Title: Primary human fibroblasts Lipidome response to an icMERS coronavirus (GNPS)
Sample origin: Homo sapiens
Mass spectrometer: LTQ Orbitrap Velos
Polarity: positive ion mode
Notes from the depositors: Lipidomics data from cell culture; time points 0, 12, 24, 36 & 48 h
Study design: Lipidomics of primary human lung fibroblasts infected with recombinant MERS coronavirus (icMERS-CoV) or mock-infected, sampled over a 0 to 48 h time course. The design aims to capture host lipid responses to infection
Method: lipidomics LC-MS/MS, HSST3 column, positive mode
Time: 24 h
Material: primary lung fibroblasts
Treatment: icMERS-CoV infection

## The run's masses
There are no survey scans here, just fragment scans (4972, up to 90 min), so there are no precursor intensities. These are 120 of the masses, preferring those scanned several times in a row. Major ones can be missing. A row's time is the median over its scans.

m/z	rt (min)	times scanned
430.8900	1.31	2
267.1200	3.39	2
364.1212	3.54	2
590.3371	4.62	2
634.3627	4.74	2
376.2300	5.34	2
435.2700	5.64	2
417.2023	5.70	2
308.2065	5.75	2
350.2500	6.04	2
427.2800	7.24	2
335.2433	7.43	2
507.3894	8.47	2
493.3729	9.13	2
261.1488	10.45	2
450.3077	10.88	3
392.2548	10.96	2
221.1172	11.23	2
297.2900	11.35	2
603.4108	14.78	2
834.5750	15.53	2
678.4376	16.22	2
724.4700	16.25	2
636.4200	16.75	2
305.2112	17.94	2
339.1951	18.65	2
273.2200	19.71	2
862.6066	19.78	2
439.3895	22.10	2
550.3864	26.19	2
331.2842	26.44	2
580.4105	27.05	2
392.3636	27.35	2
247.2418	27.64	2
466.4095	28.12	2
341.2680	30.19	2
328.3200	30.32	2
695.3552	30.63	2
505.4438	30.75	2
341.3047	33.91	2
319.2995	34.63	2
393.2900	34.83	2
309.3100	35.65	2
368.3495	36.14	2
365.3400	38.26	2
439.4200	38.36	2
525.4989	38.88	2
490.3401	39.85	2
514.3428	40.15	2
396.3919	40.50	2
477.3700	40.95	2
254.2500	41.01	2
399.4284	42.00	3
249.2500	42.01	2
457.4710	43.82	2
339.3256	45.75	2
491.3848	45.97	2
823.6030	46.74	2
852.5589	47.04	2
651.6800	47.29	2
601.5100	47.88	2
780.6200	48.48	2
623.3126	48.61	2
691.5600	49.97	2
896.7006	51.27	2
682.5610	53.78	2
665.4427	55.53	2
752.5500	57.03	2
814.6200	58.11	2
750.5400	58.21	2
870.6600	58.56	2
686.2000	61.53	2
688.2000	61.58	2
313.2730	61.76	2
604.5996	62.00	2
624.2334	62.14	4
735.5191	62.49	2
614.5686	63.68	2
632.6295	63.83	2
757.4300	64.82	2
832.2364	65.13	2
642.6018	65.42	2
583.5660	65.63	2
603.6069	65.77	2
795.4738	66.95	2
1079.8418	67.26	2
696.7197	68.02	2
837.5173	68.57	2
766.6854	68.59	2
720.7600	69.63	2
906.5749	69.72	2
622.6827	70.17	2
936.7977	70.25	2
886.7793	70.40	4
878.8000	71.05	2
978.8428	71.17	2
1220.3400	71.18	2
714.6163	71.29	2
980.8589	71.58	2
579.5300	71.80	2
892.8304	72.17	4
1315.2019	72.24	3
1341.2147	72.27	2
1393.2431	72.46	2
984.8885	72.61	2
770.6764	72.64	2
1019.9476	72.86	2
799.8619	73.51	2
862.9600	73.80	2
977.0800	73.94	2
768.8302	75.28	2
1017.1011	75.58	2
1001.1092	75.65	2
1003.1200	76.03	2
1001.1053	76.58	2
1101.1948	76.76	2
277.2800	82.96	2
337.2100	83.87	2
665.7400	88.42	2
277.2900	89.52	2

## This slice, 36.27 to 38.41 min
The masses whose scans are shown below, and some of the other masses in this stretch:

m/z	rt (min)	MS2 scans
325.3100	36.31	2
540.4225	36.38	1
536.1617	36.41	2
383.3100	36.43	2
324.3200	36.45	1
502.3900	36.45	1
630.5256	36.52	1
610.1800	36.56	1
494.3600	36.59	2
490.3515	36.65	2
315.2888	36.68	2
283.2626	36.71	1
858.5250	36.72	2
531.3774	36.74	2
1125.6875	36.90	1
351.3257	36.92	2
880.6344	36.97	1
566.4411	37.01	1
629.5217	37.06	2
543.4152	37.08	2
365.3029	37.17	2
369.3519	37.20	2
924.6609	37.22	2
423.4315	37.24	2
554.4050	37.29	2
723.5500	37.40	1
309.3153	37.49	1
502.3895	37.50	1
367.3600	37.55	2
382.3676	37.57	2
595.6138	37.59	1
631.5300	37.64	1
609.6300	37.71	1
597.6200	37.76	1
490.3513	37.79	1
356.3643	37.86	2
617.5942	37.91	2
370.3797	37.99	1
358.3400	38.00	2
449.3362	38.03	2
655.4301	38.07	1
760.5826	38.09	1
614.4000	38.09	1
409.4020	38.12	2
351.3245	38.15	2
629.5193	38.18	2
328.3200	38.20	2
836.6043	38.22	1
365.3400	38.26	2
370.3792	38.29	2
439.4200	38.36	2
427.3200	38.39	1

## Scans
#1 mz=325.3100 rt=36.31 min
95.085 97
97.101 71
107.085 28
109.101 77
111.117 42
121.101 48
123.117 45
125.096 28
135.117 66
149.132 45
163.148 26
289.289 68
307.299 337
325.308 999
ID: Likely formula C21H40O2 ([M+H]+, ion C21H41O2+). (p = 0.94). Class: Fatty Acyls.
Peak formulas, by exact mass:
m/z 95.085 C7H11+
m/z 97.101 C7H13+
m/z 107.085 C8H11+
m/z 109.101 C8H13+
m/z 111.117 C8H15+
m/z 121.101 C9H13+
m/z 123.117 C9H15+
m/z 125.096 C8H13O+
m/z 135.117 C10H15+
m/z 149.132 C11H17+
m/z 163.148 C12H19+
m/z 289.289 C21H37+
m/z 307.299 C21H39O+
m/z 325.308 precursor

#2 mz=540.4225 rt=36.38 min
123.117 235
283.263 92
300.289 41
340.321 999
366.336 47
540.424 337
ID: Likely formula C31H57NO6 ([M+H]+, ion C31H58NO6+). (p = 0.79). Class: Fatty Acyls. This scan alone may not settle the call.
Peak formulas, by exact mass:
m/z 123.117 C9H15+
m/z 283.263 C18H35O2+
m/z 300.289 C18H38NO2+
m/z 340.321 C21H42NO2+
m/z 366.336 C23H44NO2+
m/z 540.424 precursor
Ranked candidates for C31H57NO6 [M+H]+:
CCCCCCCCCCCCCCCC(=O)OCCN1C(C)(C)CC(OC(=O)CCC(=O)O)CC1(C)C (in silico): 18%
none of these: 82%

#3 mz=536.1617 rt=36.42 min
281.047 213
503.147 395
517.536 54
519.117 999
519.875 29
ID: Reads as siloxane background ion. This scan alone may not settle the call. (p = 0.93)

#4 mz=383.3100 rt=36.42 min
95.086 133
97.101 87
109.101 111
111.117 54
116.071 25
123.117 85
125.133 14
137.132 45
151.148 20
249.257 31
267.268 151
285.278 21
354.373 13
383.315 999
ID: Ion formula probably C23H43O4+. (p = 0.78).
Peak formulas, by exact mass:
m/z 95.086 C7H11+
m/z 97.101 C7H13+
m/z 109.101 C8H13+
m/z 111.117 C8H15+
m/z 123.117 C9H15+
m/z 125.133 C9H17+
m/z 137.132 C10H17+
m/z 151.148 C11H19+
m/z 249.257 C18H33+
m/z 267.268 C18H35O+
m/z 285.278 C18H37O2+
m/z 383.315 precursor

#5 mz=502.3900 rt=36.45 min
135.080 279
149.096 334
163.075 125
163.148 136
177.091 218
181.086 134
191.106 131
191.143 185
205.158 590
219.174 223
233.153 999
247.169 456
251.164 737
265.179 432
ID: Tentative formulas, best first: C31H52NO4+ 0.29.

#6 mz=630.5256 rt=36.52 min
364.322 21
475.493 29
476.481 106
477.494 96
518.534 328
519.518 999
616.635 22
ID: Tentative formulas, best first: C36H72NO7+ 0.23.

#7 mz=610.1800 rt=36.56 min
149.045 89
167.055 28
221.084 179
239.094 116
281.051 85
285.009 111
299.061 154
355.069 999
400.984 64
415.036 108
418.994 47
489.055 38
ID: Reads as siloxane background ion. (p = 0.95)

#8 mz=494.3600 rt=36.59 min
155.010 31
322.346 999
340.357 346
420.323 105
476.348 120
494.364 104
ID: [M+H]+ of LPE O-20:1, C25H52NO6P. (p = 0.91).
Peak formulas, by exact mass:
m/z 322.346 C22H44N+
m/z 340.357 C22H46NO+
m/z 420.323 C22H47NO4P+
m/z 476.348 C25H51NO5P+
m/z 494.364 precursor

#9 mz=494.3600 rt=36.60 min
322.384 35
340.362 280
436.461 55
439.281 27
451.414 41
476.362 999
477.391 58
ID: The ion is C25H53NO6P+. This scan alone may not settle the call. Much of the strong signal is not assigned to this ion.

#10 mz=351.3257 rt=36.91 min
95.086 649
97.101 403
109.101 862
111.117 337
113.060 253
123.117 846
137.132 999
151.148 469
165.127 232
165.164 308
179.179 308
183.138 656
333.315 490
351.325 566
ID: The ion is C23H43O2+. (p = 0.98).
Peak formulas, by exact mass:
m/z 95.086 C7H11+
m/z 97.101 C7H13+
m/z 109.101 C8H13+
m/z 111.117 C8H15+
m/z 113.060 C6H9O2+
m/z 123.117 C9H15+
m/z 137.132 C10H17+
m/z 151.148 C11H19+
m/z 165.127 C11H17O+
m/z 165.164 C12H21+
m/z 179.179 C13H23+
m/z 183.138 C11H19O2+
m/z 333.315 C23H41O+
m/z 351.325 precursor

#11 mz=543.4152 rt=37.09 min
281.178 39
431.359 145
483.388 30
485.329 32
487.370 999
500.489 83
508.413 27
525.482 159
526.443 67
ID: Tentative formulas, best first: C33H55N2O4+ 0.16.

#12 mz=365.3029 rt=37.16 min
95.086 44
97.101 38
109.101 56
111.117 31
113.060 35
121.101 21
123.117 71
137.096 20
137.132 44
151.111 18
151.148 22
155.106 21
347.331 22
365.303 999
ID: Ion formula probably C23H41O3+. (p = 0.77).
Peak formulas, by exact mass:
m/z 95.086 C7H11+
m/z 97.101 C7H13+
m/z 109.101 C8H13+
m/z 111.117 C8H15+
m/z 113.060 C6H9O2+
m/z 121.101 C9H13+
m/z 123.117 C9H15+
m/z 137.096 C9H13O+
m/z 137.132 C10H17+
m/z 151.111 C10H15O+
m/z 151.148 C11H19+
m/z 155.106 C9H15O2+
m/z 365.303 precursor

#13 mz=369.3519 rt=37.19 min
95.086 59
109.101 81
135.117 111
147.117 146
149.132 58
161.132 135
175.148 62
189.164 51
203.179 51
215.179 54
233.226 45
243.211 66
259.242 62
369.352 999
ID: The ion is C27H45+. (p = 1.00). Class: Steroids and steroid derivatives.
Peak formulas, by exact mass:
m/z 95.086 C7H11+
m/z 109.101 C8H13+
m/z 135.117 C10H15+
m/z 147.117 C11H15+
m/z 149.132 C11H17+
m/z 161.132 C12H17+
m/z 175.148 C13H19+
m/z 189.164 C14H21+
m/z 203.179 C15H23+
m/z 215.179 C16H23+
m/z 233.226 C17H29+
m/z 243.211 C18H27+
m/z 259.242 C19H31+
m/z 369.352 precursor

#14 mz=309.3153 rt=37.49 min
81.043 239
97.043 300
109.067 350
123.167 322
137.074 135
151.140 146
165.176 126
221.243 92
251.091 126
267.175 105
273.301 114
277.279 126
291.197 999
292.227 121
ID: The ion is C21H41O+. This scan alone may not settle the call.

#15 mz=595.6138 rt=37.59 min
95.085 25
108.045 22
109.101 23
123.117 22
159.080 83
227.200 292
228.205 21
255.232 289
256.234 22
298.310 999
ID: The ion is C38H79N2O2+. (p = 0.98).
Peak formulas, by exact mass:
m/z 227.200 C14H27O2+
m/z 255.232 C16H31O2+
m/z 298.310 C19H40NO+

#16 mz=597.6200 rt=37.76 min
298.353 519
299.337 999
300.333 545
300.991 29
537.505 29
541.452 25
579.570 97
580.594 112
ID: Ion formula probably C38H79N2O2+. The selected precursor is its M+2 isotope peak.

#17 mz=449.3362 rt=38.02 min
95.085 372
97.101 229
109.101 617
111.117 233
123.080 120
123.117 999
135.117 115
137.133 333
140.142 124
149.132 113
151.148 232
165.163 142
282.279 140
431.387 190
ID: Tentative formulas, best first: C26H45N2O4+ 0.24. Fragments with one fitting formula: 140.142 C9H18N+, 137.133 C10H17+, 111.117 C8H15+, 97.101 C7H13+.

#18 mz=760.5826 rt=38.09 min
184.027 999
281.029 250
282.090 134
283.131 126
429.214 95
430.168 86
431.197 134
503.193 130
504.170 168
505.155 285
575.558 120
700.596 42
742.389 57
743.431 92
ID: Ion formula probably C42H83NO8P+. (p = 0.66).
Peak formulas, by exact mass:
m/z 575.558 C35H76O3P+

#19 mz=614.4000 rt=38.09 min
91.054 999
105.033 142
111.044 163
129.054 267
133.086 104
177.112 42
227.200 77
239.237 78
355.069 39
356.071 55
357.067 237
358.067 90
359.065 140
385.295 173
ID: Likely formula C36H52O7 ([M+NH4]+, ion C36H56NO7+). This scan alone may not settle the call. (p = 0.78).
Peak formulas, by exact mass:
m/z 91.054 C7H7+
m/z 105.033 C7H5O+
m/z 111.044 C6H7O2+
m/z 129.054 C6H9O3+
m/z 227.200 C14H27O2+
m/z 239.237 C16H31O+
m/z 385.295 C22H41O5+
Ranked candidates for C36H52O7 [M+NH4]+:
CCCCCCCCCCCCCCCC(=O)OCC(O)C1OC(c2ccccc2)OC2COC(c3ccccc3)OC21: 15%
CC(C)CCCCCCCCCCCCC(=O)OCC(O)C1OC(c2ccccc2)OC2COC(c3ccccc3)OC21: 8%
none of these: 77%

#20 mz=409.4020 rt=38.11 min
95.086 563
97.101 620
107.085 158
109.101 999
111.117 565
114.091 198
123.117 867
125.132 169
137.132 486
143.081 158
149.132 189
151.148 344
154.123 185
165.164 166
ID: Likely formula C27H52O2 ([M+H]+, ion C27H53O2+). (p = 0.93).
Peak formulas, by exact mass:
m/z 95.086 C7H11+
m/z 97.101 C7H13+
m/z 107.085 C8H11+
m/z 109.101 C8H13+
m/z 111.117 C8H15+
m/z 123.117 C9H15+
m/z 125.132 C9H17+
m/z 137.132 C10H17+
m/z 149.132 C11H17+
m/z 151.148 C11H19+
m/z 165.164 C12H21+

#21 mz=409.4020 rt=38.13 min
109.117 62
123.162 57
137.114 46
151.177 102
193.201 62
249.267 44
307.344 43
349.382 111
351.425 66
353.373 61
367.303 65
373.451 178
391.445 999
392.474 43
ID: The ion is C27H53O2+. This scan alone may not settle the call. Much of the strong signal is not assigned to this ion.

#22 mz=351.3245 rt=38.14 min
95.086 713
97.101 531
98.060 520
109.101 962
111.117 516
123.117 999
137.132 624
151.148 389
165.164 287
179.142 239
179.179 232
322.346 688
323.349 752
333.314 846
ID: The ion is C23H43O2+. This scan alone may not settle the call. (p = 0.96).
Peak formulas, by exact mass:
m/z 95.086 C7H11+
m/z 97.101 C7H13+
m/z 109.101 C8H13+
m/z 111.117 C8H15+
m/z 123.117 C9H15+
m/z 137.132 C10H17+
m/z 151.148 C11H19+
m/z 165.164 C12H21+
m/z 179.142 C12H19O+
m/z 179.179 C13H23+
m/z 333.314 C23H41O+

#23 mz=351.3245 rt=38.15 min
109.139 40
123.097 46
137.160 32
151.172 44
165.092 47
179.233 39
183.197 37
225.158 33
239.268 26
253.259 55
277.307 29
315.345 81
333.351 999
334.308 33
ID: The ion is C23H43O2+. This scan alone may not settle the call. Much of the strong signal is not assigned to this ion.

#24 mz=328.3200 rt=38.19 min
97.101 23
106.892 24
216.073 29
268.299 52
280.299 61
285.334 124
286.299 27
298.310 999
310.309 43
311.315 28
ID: Likely formula C20H41NO2 ([M+H]+, ion C20H42NO2+). (p = 0.87).
Peak formulas, by exact mass:
m/z 268.299 C18H38N+
m/z 280.299 C19H38N+
m/z 298.310 C19H40NO+
m/z 310.309 C20H40NO+
Ranked candidates for C20H41NO2 [M+H]+:
NAE 18:0, CCCCCCCCCCCCCCCCCC(=O)NCCO: 23%
N,N-Dimethylsphingosine, CCCCCCCCCCCCCC=CC(O)C(CO)N(C)C: 3%
none of these: 74%

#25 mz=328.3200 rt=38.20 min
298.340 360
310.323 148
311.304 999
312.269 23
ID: Ion formula probably C20H42NO2+. Much of the strong signal is not assigned to this ion.

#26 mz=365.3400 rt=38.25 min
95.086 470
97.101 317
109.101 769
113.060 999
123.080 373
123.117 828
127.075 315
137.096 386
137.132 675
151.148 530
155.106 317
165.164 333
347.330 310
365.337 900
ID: The ion is C24H45O2+. (p = 0.96).
Peak formulas, by exact mass:
m/z 95.086 C7H11+
m/z 97.101 C7H13+
m/z 109.101 C8H13+
m/z 113.060 C6H9O2+
m/z 123.080 C8H11O+
m/z 123.117 C9H15+
m/z 127.075 C7H11O2+
m/z 137.096 C9H13O+
m/z 137.132 C10H17+
m/z 151.148 C11H19+
m/z 155.106 C9H15O2+
m/z 165.164 C12H21+
m/z 347.330 C24H43O+
m/z 365.337 precursor

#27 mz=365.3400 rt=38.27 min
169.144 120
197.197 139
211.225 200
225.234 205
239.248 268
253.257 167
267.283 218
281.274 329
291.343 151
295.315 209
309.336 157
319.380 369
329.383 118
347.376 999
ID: The ion is C24H45O2+. This scan alone may not settle the call. Much of the strong signal is not assigned to this ion.

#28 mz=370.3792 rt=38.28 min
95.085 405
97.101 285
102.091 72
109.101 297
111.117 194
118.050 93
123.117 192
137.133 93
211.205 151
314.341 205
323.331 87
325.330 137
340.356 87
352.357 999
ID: Fragments with one fitting formula: 137.133 C10H17+, 118.050 C4H8NO3+, 111.117 C8H15+, 97.101 C7H13+.

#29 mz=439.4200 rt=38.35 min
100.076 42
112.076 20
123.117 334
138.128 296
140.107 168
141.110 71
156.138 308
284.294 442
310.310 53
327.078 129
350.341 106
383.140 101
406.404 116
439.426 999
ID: Tentatively CCCCCCCCCCCCCCCCCC(=O)NC1CC(C)(C)N(O)C(C)(C)C1 or a related isomer (C27H54N2O2, [M+H]+). (p = 0.52). Class: Fatty Acyls.
Peak formulas, by exact mass:
m/z 100.076 C5H10NO+
m/z 112.076 C6H10NO+
m/z 123.117 C9H15+
m/z 138.128 C9H16N+
m/z 140.107 C8H14NO+
m/z 156.138 C9H18NO+
m/z 284.294 C18H38NO+
m/z 310.310 C20H40NO+
m/z 350.341 C23H44NO+
m/z 439.426 precursor
Ranked candidates for C27H54N2O2 [M+H]+:
CCCCCCCCCCCCCCCCCC(=O)NC1CC(C)(C)N(O)C(C)(C)C1: 37%
none of these: 63%

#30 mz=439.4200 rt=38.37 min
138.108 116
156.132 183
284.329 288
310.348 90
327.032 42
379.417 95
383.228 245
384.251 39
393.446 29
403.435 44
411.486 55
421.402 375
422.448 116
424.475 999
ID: The ion is C27H55N2O2+. This scan alone may not settle the call. Much of the strong signal is not assigned to this ion.

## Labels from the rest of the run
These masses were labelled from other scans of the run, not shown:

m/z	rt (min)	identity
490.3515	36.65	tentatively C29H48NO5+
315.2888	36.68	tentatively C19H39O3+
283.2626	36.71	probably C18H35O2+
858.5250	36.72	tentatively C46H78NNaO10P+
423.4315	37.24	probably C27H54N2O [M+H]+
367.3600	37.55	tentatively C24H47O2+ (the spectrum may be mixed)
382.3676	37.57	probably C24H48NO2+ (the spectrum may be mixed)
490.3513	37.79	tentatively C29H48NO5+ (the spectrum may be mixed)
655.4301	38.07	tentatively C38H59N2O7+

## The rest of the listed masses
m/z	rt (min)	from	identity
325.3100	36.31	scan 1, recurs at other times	probably C21H40O2 [M+H]+ (perhaps background, or a peak's tail)
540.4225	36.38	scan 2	probably C31H57NO6 [M+H]+
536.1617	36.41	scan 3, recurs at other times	probably a siloxane background ion (perhaps background, or a peak's tail)
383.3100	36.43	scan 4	tentatively C23H43O4+
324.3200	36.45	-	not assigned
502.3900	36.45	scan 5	not assigned
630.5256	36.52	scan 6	not assigned
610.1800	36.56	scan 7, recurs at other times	probably a siloxane background ion (perhaps background, or a peak's tail)
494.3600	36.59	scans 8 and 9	LPE O-20:1, C25H52NO6P [M+H]+
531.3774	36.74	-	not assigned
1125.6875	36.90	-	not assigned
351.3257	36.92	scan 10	C23H43O2+
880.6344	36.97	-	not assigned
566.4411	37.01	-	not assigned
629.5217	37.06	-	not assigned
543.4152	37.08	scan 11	not assigned
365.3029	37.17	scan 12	tentatively C23H41O3+
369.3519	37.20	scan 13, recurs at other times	C27H45+ (perhaps background, or a peak's tail)
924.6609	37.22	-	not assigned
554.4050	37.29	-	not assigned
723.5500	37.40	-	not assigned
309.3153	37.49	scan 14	probably C21H41O+
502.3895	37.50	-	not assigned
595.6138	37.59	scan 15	C38H79N2O2+
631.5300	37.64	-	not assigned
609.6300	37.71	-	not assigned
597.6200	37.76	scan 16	perhaps an isotope peak of C38H79N2O2+
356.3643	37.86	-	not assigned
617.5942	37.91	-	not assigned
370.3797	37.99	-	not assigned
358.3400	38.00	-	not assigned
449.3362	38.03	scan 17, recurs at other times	not assigned (perhaps background, or a peak's tail)
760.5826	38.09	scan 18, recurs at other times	tentatively C42H83NO8P+ (perhaps background, or a peak's tail)
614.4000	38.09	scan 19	probably C36H52O7 [M+NH4]+
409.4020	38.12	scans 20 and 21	probably C27H52O2 [M+H]+
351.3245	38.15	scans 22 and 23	probably C23H43O2+
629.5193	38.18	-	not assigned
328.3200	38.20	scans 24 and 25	probably C20H41NO2 [M+H]+
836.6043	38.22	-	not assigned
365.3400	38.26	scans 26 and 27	C24H45O2+
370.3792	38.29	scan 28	not assigned
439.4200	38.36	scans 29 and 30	tentatively CCCCCCCCCCCCCCCCCC(=O)NC1CC(C)(C)N(O)C(C)(C)C1 or an isomer, C27H54N2O2 [M+H]+, usually a lab contaminant
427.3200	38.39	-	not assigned